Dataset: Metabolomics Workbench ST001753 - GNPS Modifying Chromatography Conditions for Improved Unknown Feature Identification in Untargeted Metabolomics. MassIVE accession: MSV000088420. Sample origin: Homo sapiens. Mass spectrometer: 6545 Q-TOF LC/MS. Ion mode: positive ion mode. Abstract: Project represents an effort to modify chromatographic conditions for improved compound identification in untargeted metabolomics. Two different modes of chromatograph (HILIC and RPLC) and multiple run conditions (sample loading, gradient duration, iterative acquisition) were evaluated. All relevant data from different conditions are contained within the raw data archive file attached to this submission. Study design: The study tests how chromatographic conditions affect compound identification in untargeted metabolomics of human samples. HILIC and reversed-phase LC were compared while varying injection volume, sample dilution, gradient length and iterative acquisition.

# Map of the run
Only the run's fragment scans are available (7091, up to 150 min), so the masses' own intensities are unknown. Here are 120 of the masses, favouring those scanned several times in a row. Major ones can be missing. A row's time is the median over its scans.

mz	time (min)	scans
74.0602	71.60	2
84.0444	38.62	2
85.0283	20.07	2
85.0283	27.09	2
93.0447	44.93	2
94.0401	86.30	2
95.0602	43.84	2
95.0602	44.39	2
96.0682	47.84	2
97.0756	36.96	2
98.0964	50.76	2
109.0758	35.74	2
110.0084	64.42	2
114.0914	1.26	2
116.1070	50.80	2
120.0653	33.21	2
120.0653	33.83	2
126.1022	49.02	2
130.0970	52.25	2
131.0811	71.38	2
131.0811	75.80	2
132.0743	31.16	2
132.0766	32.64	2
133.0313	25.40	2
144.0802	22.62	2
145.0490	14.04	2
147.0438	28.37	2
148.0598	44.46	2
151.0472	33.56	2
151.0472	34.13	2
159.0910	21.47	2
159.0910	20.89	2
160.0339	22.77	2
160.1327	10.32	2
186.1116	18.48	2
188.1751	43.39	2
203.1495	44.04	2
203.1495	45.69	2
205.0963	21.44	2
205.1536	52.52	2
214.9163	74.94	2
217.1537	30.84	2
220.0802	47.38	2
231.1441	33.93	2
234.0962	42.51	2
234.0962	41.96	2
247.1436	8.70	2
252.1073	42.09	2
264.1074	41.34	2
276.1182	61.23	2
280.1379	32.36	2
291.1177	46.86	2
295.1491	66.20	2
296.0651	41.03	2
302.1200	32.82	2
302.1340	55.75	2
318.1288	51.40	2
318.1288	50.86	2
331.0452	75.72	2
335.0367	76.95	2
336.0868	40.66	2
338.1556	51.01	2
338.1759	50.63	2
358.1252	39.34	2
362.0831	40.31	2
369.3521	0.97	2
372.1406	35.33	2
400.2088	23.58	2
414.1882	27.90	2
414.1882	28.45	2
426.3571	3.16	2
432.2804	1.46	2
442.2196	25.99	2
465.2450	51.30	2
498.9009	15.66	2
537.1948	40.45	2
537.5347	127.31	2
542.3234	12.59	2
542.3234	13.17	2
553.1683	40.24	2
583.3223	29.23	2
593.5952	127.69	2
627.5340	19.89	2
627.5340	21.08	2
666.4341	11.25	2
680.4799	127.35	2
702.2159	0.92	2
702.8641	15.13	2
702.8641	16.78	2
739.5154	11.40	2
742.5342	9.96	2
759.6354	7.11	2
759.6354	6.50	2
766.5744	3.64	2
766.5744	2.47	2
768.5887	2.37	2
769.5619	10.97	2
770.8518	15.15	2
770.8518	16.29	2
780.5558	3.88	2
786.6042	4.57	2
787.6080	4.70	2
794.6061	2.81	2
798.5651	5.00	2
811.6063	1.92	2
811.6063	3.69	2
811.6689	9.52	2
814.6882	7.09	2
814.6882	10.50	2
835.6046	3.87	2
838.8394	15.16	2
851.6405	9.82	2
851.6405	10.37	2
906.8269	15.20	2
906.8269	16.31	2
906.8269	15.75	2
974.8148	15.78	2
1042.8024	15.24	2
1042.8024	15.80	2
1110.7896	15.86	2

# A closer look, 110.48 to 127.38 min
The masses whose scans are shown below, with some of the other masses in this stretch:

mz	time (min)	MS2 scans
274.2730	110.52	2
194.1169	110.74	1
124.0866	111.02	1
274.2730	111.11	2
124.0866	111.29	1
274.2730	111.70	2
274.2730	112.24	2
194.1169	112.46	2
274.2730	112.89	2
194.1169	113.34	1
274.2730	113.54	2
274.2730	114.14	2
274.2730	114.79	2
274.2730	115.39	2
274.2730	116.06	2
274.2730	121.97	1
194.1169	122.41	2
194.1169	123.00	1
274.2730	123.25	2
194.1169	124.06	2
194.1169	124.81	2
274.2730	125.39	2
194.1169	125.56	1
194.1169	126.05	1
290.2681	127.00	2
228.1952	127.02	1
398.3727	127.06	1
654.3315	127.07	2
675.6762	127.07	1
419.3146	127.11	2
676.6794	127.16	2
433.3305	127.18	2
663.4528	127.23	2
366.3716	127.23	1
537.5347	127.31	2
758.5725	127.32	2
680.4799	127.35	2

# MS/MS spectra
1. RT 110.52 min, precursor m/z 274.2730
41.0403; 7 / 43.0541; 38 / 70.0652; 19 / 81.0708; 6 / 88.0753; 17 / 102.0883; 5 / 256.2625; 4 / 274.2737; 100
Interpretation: Composition C16H36NO2+; not identified further. Estimated probability 1.00.
Ranked candidates: Lauryldiethanolamine, CCCCCCCCCCCCN(CCO)CCO as [M+H]+, p=18% | Palmitic acid, CCCCCCCCCCCCCCCC(=O)O as [M+NH4]+, p=12% | none of these, p=70%
Assigned peaks: 43.0541: C3H7+ | 70.0652: C4H8N+ | 81.0708: C6H9+ | 88.0753: C4H10NO+ | 256.2625: C16H34NO+ loss of H2O | 274.2737: precursor

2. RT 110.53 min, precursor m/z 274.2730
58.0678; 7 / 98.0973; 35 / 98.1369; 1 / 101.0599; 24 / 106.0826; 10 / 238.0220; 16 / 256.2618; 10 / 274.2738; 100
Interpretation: Best ion formula, uncertain: C16H36NO2+. Estimated probability 0.85.
Ranked candidates: 1-[decyl(2-hydroxypropyl)amino]propan-2-ol, CCCCCCCCCCN(CC(C)O)CC(C)O as [M+H]+, p=14% | Palmitic acid, CCCCCCCCCCCCCCCC(=O)O as [M+NH4]+, p=7% | none of these, p=79%
Assigned peaks: 98.0973: C6H12N+ | 101.0599: C5H9O2+ | 256.2618: C16H34NO+ loss of H2O | 274.2738: precursor

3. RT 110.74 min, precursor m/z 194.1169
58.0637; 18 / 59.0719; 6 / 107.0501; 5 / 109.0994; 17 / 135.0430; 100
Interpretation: [M]+ of C11H16NO2; best candidate, uncertain: (4-carboxyphenyl)methyl-trimethylazanium, C[N+](C)(C)Cc1ccc(C(=O)O)cc1. Estimated probability 0.57.
Ranked candidates for C11H16NO2 [M]+: (4-carboxyphenyl)methyl-trimethylazanium, C[N+](C)(C)Cc1ccc(C(=O)O)cc1, p=57% | (3-carboxyphenyl)methyl-trimethylazanium, C[N+](C)(C)Cc1cccc(C(=O)O)c1, p=6% | none of these, p=37%
Assigned peaks: 107.0501: C7H7O+ loss of C4H9NO | 135.0430: C8H7O2+ loss of C3H9N

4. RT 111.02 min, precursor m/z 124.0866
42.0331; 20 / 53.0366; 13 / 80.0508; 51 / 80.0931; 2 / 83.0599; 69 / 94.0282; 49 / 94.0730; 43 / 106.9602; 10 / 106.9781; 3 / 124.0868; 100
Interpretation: Composition C6H10N3+; not identified further.

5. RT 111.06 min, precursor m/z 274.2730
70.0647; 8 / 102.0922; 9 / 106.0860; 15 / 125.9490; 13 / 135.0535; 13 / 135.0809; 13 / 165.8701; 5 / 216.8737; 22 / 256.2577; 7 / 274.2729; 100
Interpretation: Best ion formula, uncertain: C16H36NO2+.

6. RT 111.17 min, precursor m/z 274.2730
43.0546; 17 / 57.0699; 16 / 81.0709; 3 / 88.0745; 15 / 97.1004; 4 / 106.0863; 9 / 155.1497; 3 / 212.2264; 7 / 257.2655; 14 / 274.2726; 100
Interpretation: Ion C16H36NO2+, likely [M+H]+ of C16H35NO2; structure open. Estimated probability 0.93.
Ranked candidates: Lauryldiethanolamine, CCCCCCCCCCCCN(CCO)CCO as [M+H]+, p=38% | Palmitic acid, CCCCCCCCCCCCCCCC(=O)O as [M+NH4]+, p=6% | none of these, p=56%
Assigned peaks: 43.0546: C3H7+ | 57.0699: C4H9+ | 81.0709: C6H9+ | 88.0745: C4H10NO+ | 97.1004: C7H13+ | 106.0863: C4H12NO2+ | 274.2726: precursor

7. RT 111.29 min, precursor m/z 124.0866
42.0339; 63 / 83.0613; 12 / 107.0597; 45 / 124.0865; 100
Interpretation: Ion C6H10N3+, likely [M+H]+ of C6H9N3; structure open. Estimated probability 0.92.
Ranked candidates for C6H9N3 [M+H]+: benzene-1,2,4-triamine, Nc1ccc(N)c(N)c1, p=26% | benzene-1,3,5-triamine, Nc1cc(N)cc(N)c1, p=11% | 2,4-dimethylidene-1H-pyrimidin-6-amine, C=C1C=C(N)NC(=C)N1, p=6% | none of these, p=57%
Assigned peaks: 42.0339: C2H4N+ loss of C4H6N2 | 83.0613: C4H7N2+ loss of C2H3N | 107.0597: C6H7N2+ loss of NH3 | 124.0865: precursor

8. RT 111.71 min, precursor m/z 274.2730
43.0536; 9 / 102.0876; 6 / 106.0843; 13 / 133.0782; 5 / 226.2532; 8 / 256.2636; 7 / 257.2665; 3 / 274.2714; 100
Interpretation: Neutral losses: H2O to 256.2636. Small ions: 43.0536 C3H7+. No formula scored well. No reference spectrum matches.

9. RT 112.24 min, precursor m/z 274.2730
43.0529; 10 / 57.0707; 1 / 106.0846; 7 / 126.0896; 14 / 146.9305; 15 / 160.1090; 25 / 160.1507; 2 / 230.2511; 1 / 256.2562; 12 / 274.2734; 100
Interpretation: Composition C16H36NO2+; not identified further. This scan alone may not settle the call.

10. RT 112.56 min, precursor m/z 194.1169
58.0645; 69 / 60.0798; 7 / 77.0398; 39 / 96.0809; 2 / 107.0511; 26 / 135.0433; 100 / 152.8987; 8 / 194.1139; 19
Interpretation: [M]+ of C11H16NO2; best candidate, uncertain: (4-carboxyphenyl)methyl-trimethylazanium, C[N+](C)(C)Cc1ccc(C(=O)O)cc1. Estimated probability 0.55.
Ranked candidates for C11H16NO2 [M]+: (4-carboxyphenyl)methyl-trimethylazanium, C[N+](C)(C)Cc1ccc(C(=O)O)cc1, p=55% | (3-carboxyphenyl)methyl-trimethylazanium, C[N+](C)(C)Cc1cccc(C(=O)O)c1, p=6% | none of these, p=39%
Assigned peaks: 58.0645: C3H8N+ | 60.0798: C3H10N+ | 77.0398: C6H5+ | 135.0433: C8H7O2+ loss of C3H9N

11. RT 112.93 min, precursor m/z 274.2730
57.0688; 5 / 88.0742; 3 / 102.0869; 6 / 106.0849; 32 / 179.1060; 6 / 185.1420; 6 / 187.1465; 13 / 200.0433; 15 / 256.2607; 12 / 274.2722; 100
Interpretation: Tentatively Lauryldiethanolamine, CCCCCCCCCCCCN(CCO)CCO or a related isomer (C16H35NO2, [M+H]+).

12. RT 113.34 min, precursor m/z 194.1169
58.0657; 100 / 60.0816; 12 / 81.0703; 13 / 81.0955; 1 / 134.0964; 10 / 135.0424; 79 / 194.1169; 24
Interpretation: Composition C11H16NO2+; not identified further. Estimated probability 1.00.
Assigned peaks: 58.0657: C3H8N+ | 60.0816: C3H10N+ | 81.0703: C6H9+ | 134.0964: C9H12N+ loss of C2H4O2 | 194.1169: precursor

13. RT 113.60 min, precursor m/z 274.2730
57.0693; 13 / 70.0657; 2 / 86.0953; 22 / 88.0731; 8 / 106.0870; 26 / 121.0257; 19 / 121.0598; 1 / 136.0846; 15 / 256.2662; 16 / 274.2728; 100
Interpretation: Tentatively Lauryldiethanolamine, CCCCCCCCCCCCN(CCO)CCO or a related isomer (C16H35NO2, [M+H]+). Estimated probability 0.52.
Assigned peaks: 57.0693: C4H9+ | 70.0657: C4H8N+ | 86.0953: C5H12N+ | 106.0870: C4H12NO2+ | 274.2728: precursor

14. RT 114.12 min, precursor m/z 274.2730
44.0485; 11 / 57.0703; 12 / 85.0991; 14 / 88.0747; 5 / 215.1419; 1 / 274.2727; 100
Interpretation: Composition C16H36NO2+; not identified further. Estimated probability 0.92.
Assigned peaks: 44.0485: C2H6N+ | 57.0703: C4H9+ | 88.0747: C4H10NO+ | 274.2727: precursor

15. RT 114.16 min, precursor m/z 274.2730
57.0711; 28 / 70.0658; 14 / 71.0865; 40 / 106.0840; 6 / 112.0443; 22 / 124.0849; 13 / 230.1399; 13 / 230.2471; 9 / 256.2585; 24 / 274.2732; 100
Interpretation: Ion C16H36NO2+, likely [M+H]+ of C16H35NO2; structure open. Estimated probability 0.90.
Ranked candidates: Lauryldiethanolamine, CCCCCCCCCCCCN(CCO)CCO as [M+H]+, p=29% | Methyl pentadecanoate, CCCCCCCCCCCCCCC(=O)OC as [M+NH4]+, p=6% | none of these, p=65%
Assigned peaks: 57.0711: C4H9+ | 70.0658: C4H8N+ | 71.0865: C5H11+ | 230.2471: C14H32NO+ loss of C2H4O | 274.2732: precursor

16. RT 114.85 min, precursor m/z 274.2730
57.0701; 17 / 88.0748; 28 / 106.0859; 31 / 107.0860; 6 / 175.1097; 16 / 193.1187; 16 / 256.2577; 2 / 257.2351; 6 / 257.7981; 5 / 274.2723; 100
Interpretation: Composition C16H36NO2+; not identified further. Estimated probability 1.00.
Assigned peaks: 57.0701: C4H9+ | 88.0748: C4H10NO+ | 106.0859: C4H12NO2+ | 107.0860: C8H11+ | 274.2723: precursor

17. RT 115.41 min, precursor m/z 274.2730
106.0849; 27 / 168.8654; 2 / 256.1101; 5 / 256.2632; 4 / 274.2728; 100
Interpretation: Composition C16H36NO2+; not identified further. Estimated probability 1.00.
Assigned peaks: 106.0849: C4H12NO2+ | 256.2632: C16H34NO+ loss of H2O | 274.2728: precursor

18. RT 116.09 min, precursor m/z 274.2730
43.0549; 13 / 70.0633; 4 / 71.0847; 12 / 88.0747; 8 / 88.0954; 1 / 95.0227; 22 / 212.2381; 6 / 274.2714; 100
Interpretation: Small ions: 88.0747 C4H10NO+, 71.0847 C5H11+, 43.0549 C3H7+. No formula scored well. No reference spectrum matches.

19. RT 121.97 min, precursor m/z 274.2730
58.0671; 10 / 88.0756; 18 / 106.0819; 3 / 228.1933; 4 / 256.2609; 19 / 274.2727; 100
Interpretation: Best ion formula, uncertain: C16H36NO2+. The call may need more than this one scan.

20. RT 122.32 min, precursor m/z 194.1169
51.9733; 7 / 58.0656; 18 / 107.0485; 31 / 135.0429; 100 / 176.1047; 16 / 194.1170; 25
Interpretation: Ion C11H16NO2+, likely [M+H]+ of C11H15NO2; structure open. Estimated probability 0.90.
Assigned peaks: 58.0656: C3H8N+ | 107.0485: C7H7O+ loss of C4H9NO | 135.0429: C8H7O2+ loss of C3H9N | 194.1170: precursor

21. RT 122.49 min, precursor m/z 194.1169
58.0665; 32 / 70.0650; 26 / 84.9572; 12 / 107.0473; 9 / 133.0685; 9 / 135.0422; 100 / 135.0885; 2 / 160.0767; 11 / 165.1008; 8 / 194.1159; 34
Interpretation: Composition C11H16NO2+; not identified further. This scan alone may not settle the call. Some main peaks are unassigned, so the spectrum may be mixed.

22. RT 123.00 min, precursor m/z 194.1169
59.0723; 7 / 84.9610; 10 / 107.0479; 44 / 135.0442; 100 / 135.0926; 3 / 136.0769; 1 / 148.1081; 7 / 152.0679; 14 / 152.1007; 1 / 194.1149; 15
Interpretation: Composition C11H16NO2+; not identified further. Estimated probability 0.92.
Assigned peaks: 107.0479: C7H7O+ loss of C4H9NO | 135.0442: C8H7O2+ loss of C3H9N

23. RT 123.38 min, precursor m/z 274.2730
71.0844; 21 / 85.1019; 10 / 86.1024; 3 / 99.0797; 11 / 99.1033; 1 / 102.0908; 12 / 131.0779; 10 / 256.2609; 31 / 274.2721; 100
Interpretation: Composition C16H36NO2+; not identified further. Estimated probability 0.98. Class: Fatty Acyls.
Assigned peaks: 71.0844: C5H11+ | 85.1019: C6H13+ | 99.0797: C6H11O+ | 274.2721: precursor

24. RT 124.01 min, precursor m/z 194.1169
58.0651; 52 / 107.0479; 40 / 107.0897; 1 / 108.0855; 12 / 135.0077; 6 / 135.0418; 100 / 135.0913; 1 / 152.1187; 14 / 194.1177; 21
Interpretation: Best ion formula, uncertain: C11H16NO2+. The call may need more than this one scan.

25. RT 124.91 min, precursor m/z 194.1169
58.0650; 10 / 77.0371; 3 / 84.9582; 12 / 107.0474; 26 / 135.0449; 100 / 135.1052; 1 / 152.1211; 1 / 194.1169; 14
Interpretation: Composition C11H16NO2+; not identified further. Estimated probability 1.00.
Ranked candidates for C11H16NO2 [M]+: (4-carboxyphenyl)methyl-trimethylazanium, C[N+](C)(C)Cc1ccc(C(=O)O)cc1, p=32% | (3-carboxyphenyl)methyl-trimethylazanium, C[N+](C)(C)Cc1cccc(C(=O)O)c1, p=5% | none of these, p=63%
Assigned peaks: 58.0650: C3H8N+ | 135.0449: C8H7O2+ loss of C3H9N | 194.1169: precursor

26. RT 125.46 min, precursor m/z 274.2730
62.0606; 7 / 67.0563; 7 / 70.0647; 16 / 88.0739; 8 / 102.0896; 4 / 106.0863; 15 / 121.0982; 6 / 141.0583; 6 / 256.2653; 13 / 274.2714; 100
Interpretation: C16H35NO2, [M+H]+: Lauryldiethanolamine or an isomer (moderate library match). CCCCCCCCCCCCN(CCO)CCO The spectrum does not place double bonds or branches.
Assigned peaks: 62.0606: C2H8NO+ | 70.0647: C4H8N+ | 106.0863: C4H12NO2+ | 256.2653: C16H34NO+ loss of H2O | 274.2714: precursor

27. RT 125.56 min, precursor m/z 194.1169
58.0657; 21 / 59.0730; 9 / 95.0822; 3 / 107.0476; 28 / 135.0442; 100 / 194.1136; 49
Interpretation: [M]+ of C11H16NO2; best candidate, uncertain: (4-carboxyphenyl)methyl-trimethylazanium, C[N+](C)(C)Cc1ccc(C(=O)O)cc1. Estimated probability 0.57.
Ranked candidates for C11H16NO2 [M]+: (4-carboxyphenyl)methyl-trimethylazanium, C[N+](C)(C)Cc1ccc(C(=O)O)cc1, p=57% | (3-carboxyphenyl)methyl-trimethylazanium, C[N+](C)(C)Cc1cccc(C(=O)O)c1, p=6% | none of these, p=37%
Assigned peaks: 58.0657: C3H8N+ | 135.0442: C8H7O2+ loss of C3H9N

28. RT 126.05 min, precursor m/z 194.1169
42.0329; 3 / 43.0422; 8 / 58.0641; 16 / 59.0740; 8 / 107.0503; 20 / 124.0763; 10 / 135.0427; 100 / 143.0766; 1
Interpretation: Composition C11H16NO2+; not identified further.

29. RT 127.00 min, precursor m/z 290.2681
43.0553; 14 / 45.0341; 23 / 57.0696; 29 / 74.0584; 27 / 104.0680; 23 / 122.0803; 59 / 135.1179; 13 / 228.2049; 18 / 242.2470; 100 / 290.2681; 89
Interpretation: Tentatively N,N-bis(2-hydroxyethyl)dodecan-1-amine oxide, CCCCCCCCCCCC[N+]([O-])(CCO)CCO or a related isomer (C16H35NO3, [M+H]+). Estimated probability 0.62.
Assigned peaks: 43.0553: C3H7+ | 45.0341: C2H5O+ | 57.0696: C4H9+ | 122.0803: C4H12NO3+ | 135.1179: C10H15+ | 242.2470: C15H32NO+ loss of CH4O2 | 290.2681: precursor

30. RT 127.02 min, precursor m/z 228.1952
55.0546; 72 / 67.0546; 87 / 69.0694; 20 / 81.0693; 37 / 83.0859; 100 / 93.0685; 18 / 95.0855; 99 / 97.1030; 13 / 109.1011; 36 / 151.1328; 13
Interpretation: Composition C13H26NO2+; not identified further. Estimated probability 1.00.
Assigned peaks: 55.0546: C4H7+ | 67.0546: C5H7+ | 69.0694: C5H9+ | 81.0693: C6H9+ | 83.0859: C6H11+ | 95.0855: C7H11+ | 109.1011: C8H13+

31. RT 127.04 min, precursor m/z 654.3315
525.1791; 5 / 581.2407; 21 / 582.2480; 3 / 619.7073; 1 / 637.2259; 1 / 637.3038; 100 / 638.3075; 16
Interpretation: Best ion formula, uncertain: C33H54NO8P2+. The call may need more than this one scan. Estimated probability 0.58.
Ranked candidates for C33H50O8P2 [M+NH4]+: CC(C)(C)c1ccc(OP2(=O)OCC3(CO2)COP(=O)(Oc2ccc(C(C)(C)C)cc2C(C)(C)C)OC3)c(C(C)(C)C)c1, p=30% | none of these, p=70%
Assigned peaks: 525.1791: C25H35O8P2+ | 581.2407: C29H43O8P2+ loss of C4H11N | 637.3038: C33H51O8P2+ loss of NH3

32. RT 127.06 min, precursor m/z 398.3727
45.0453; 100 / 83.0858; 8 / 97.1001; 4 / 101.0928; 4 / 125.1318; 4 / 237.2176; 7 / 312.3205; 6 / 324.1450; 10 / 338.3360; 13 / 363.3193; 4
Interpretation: Small ions: 83.0858 C6H11+. Ranked ion formulas (unconfirmed): C23H48N3O2+, score 0.17. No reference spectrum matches.

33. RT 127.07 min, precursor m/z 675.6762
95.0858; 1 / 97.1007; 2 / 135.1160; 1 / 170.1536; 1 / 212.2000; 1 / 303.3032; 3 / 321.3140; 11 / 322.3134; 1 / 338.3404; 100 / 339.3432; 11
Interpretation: Composition C44H87N2O2+; not identified further. Estimated probability 0.99.
Assigned peaks: 321.3140: C22H41O+ | 338.3404: C22H44NO+

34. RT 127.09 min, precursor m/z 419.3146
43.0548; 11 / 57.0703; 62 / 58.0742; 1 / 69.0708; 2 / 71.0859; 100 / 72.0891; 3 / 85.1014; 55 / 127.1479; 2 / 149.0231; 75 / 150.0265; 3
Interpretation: Neutral formula C26H42O4 ([M+H]+); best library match Bis(3,5,5-trimethylhexyl) phthalate, SMILES CC(CCOC(=O)c1ccccc1C(=O)OCCC(C)CC(C)(C)C)CC(C)(C)C. No standard was run, so an isomer is possible.
Assigned peaks: 43.0548: C3H7+ | 57.0703: C4H9+ | 71.0859: C5H11+ | 85.1014: C6H13+ | 127.1479: C9H19+ | 149.0231: C8H5O3+

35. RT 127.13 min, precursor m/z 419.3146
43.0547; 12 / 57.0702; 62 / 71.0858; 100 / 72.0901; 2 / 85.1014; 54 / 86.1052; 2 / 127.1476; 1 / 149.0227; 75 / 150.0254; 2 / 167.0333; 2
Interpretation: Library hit: Bis(3,5,5-trimethylhexyl) phthalate; C26H42O4; [M+H]+; CC(CCOC(=O)c1ccccc1C(=O)OCCC(C)CC(C)(C)C)CC(C)(C)C. Regioisomers cannot be ruled out by MS2.
Assigned peaks: 43.0547: C3H7+ | 57.0702: C4H9+ | 71.0858: C5H11+ | 85.1014: C6H13+ | 127.1476: C9H19+ | 149.0227: C8H5O3+ | 167.0333: C8H7O4+

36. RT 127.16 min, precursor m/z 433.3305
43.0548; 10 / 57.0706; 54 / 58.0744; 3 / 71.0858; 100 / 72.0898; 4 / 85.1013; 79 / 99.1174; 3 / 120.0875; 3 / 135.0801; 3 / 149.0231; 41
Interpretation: Ion C27H45O4+, likely [M+H]+ of C27H44O4; structure open. Estimated probability 0.91. Class: Benzene and substituted derivatives.
Ranked candidates for C27H44O4 [M+H]+: CC(C)CCCCCCCOC(=O)c1ccccc1C(=O)OCCCCCCC(C)C, p=14% | 2-O-decyl 1-O-nonyl benzene-1,2-dicarboxylate, CCCCCCCCCCOC(=O)c1ccccc1C(=O)OCCCCCCCCC, p=9% | none of these, p=77%
Assigned peaks: 43.0548: C3H7+ | 57.0706: C4H9+ | 71.0858: C5H11+ | 85.1013: C6H13+ | 149.0231: C8H5O3+

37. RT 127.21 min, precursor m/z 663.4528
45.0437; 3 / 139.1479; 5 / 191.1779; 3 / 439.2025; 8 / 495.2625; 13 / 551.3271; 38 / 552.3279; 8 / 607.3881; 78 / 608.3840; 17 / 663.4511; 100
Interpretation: Level 3: C42H63O4P | [M+H]+ | Tris(2,4-di-tert-butylphenyl)phosphate or isomer | CC(C)(C)c1ccc(OP(=O)(Oc2ccc(C(C)(C)C)cc2C(C)(C)C)Oc2ccc(C(C)(C)C)cc2C(C)(C)C)c(C(C)(C)C)c1. (Organic phosphoric acids and derivatives).
Assigned peaks: 439.2025: C26H32O4P+ | 551.3271: C34H48O4P+ | 607.3881: C38H56O4P+ loss of C4H8 | 663.4511: precursor

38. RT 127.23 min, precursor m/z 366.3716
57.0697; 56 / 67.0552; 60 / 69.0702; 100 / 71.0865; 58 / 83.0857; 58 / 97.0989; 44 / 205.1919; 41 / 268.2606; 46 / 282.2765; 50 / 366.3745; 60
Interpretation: Composition C24H48NO+; not identified further. Some main peaks are unassigned, so the spectrum may be mixed.

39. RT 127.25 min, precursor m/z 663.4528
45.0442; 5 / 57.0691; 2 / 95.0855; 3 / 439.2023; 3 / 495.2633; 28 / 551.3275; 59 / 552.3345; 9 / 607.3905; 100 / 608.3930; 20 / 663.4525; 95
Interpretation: [M+H]+ of C42H63O4P. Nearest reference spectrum Tris(2,4-di-tert-butylphenyl)phosphate, c1cc(OP(=O)(Oc2ccc(C(C)(C)C)cc2C(C)(C)C)Oc2ccc(C(C)(C)C)cc2C(C)(C)C)c(C(C)(C)C)cc1C(C)(C)C; the fit is partial, so an isomer is as likely.
Assigned peaks: 439.2023: C26H32O4P+ | 495.2633: C30H40O4P+ | 551.3275: C34H48O4P+ | 607.3905: C38H56O4P+ loss of C4H8 | 663.4525: precursor

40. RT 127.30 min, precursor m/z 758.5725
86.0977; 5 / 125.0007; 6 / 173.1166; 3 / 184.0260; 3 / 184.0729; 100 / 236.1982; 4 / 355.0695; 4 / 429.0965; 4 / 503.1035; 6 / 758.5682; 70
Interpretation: Lipid: PC 34:2 (C42H80NO8P, [M+H]+).
Assigned peaks: 125.0007: C2H6O4P+ | 184.0729: C5H15NO4P+ | 758.5682: precursor

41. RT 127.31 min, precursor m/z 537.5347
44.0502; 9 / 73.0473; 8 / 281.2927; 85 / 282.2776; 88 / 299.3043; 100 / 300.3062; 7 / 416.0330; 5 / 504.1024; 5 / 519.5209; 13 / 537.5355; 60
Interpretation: Tentatively N-[2-(hexadecanoylamino)ethyl]hexadecanamide, CCCCCCCCCCCCCCCC(=O)NCCNC(=O)CCCCCCCCCCCCCCC or a related isomer (C34H68N2O2, [M+H]+). Estimated probability 0.63.
Assigned peaks: 44.0502: C2H6N+ | 281.2927: C18H37N2+ | 282.2776: C18H36NO+ | 299.3043: C18H39N2O+ | 519.5209: C34H67N2O+ loss of H2O | 537.5355: precursor

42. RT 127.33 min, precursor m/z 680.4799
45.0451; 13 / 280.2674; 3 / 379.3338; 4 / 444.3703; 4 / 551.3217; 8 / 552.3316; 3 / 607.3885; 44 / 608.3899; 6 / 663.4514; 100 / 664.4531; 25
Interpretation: Best ion formula, uncertain: C42H67NO4P+. The call may need more than this one scan. Estimated probability 0.56.
Assigned peaks: 607.3885: C38H56O4P+ loss of C4H11N | 663.4514: C42H64O4P+ loss of NH3

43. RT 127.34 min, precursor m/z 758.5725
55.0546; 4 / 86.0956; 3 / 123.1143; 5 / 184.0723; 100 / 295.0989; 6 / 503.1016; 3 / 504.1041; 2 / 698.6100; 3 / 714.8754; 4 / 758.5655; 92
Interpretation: Fragments are those of a phosphatidylcholine. Mass fits PC 34:2, C42H80NO8P, as [M+H]+. Sum composition; the individual chains are not resolved.
Assigned peaks: 184.0723: C5H15NO4P+ | 758.5655: precursor

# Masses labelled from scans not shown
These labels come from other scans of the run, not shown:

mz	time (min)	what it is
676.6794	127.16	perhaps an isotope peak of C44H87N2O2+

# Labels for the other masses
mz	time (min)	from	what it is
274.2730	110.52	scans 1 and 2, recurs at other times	C16H36NO2+ (perhaps background, or a peak's tail)
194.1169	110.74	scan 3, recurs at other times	tentatively (4-carboxyphenyl)methyl-trimethylazanium, C11H16NO2 [M]+, usually a lab contaminant (perhaps background, or a peak's tail)
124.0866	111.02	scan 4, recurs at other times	probably C6H10N3+ (perhaps background, or a peak's tail)
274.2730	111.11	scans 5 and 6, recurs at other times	probably C16H35NO2 [M+H]+ (perhaps background, or a peak's tail)
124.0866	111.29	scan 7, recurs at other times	probably C6H9N3 [M+H]+ (perhaps background, or a peak's tail)
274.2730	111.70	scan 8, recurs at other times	unlabelled (perhaps background, or a peak's tail)
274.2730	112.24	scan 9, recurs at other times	probably C16H36NO2+ (perhaps background, or a peak's tail)
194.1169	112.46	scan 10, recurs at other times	tentatively (4-carboxyphenyl)methyl-trimethylazanium, C11H16NO2 [M]+, usually a lab contaminant (perhaps background, or a peak's tail)
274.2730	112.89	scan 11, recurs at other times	tentatively Lauryldiethanolamine or an isomer, C16H35NO2 [M+H]+, usually a lab contaminant (perhaps background, or a peak's tail)
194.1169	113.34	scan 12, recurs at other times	C11H16NO2+ (perhaps background, or a peak's tail)
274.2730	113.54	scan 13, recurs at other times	tentatively Lauryldiethanolamine or an isomer, C16H35NO2 [M+H]+, usually a lab contaminant (perhaps background, or a peak's tail)
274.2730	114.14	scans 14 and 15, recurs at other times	probably C16H35NO2 [M+H]+ (perhaps background, or a peak's tail)
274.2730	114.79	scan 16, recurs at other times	C16H36NO2+ (perhaps background, or a peak's tail)
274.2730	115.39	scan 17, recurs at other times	C16H36NO2+ (perhaps background, or a peak's tail)
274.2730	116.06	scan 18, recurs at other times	unlabelled (perhaps background, or a peak's tail)
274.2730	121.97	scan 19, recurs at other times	tentatively C16H36NO2+ (perhaps background, or a peak's tail)
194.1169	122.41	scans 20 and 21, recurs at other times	probably C11H15NO2 [M+H]+ (perhaps background, or a peak's tail)
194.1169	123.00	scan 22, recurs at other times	C11H16NO2+ (perhaps background, or a peak's tail)
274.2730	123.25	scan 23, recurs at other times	C16H36NO2+ (perhaps background, or a peak's tail)
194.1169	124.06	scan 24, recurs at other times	tentatively C11H16NO2+ (perhaps background, or a peak's tail)
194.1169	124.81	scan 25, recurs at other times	C11H16NO2+ (perhaps background, or a peak's tail)
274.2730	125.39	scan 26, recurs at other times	tentatively Lauryldiethanolamine or an isomer, C16H35NO2 [M+H]+, usually a lab contaminant (perhaps background, or a peak's tail)
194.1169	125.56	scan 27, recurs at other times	tentatively (4-carboxyphenyl)methyl-trimethylazanium, C11H16NO2 [M]+, usually a lab contaminant (perhaps background, or a peak's tail)
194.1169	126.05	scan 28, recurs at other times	probably C11H16NO2+ (perhaps background, or a peak's tail)
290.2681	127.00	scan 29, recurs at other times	tentatively N,N-bis(2-hydroxyethyl)dodecan-1-amine oxide or an isomer, C16H35NO3 [M+H]+, usually a lab contaminant (perhaps background, or a peak's tail)
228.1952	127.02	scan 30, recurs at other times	C13H26NO2+ (perhaps background, or a peak's tail)
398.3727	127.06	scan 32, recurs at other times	unlabelled (perhaps background, or a peak's tail)
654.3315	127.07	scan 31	tentatively C33H54NO8P2+
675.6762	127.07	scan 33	C44H87N2O2+
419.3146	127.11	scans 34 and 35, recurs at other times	putatively Bis(3,5,5-trimethylhexyl) phthalate or an isomer, C26H42O4 [M+H]+, usually a lab contaminant (perhaps background, or a peak's tail)
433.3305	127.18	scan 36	probably C27H44O4 [M+H]+
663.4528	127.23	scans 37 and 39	tentatively Tris(2,4-di-tert-butylphenyl)phosphate or an isomer, C42H63O4P [M+H]+, usually a lab contaminant
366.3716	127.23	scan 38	probably C24H48NO+ (the spectrum may be mixed)
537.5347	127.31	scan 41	tentatively N-[2-(hexadecanoylamino)ethyl]hexadecanamide or an isomer, C34H68N2O2 [M+H]+, usually a lab contaminant
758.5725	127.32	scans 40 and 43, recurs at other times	PC 34:2, C42H80NO8P [M+H]+ (perhaps background, or a peak's tail)
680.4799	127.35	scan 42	tentatively C42H67NO4P+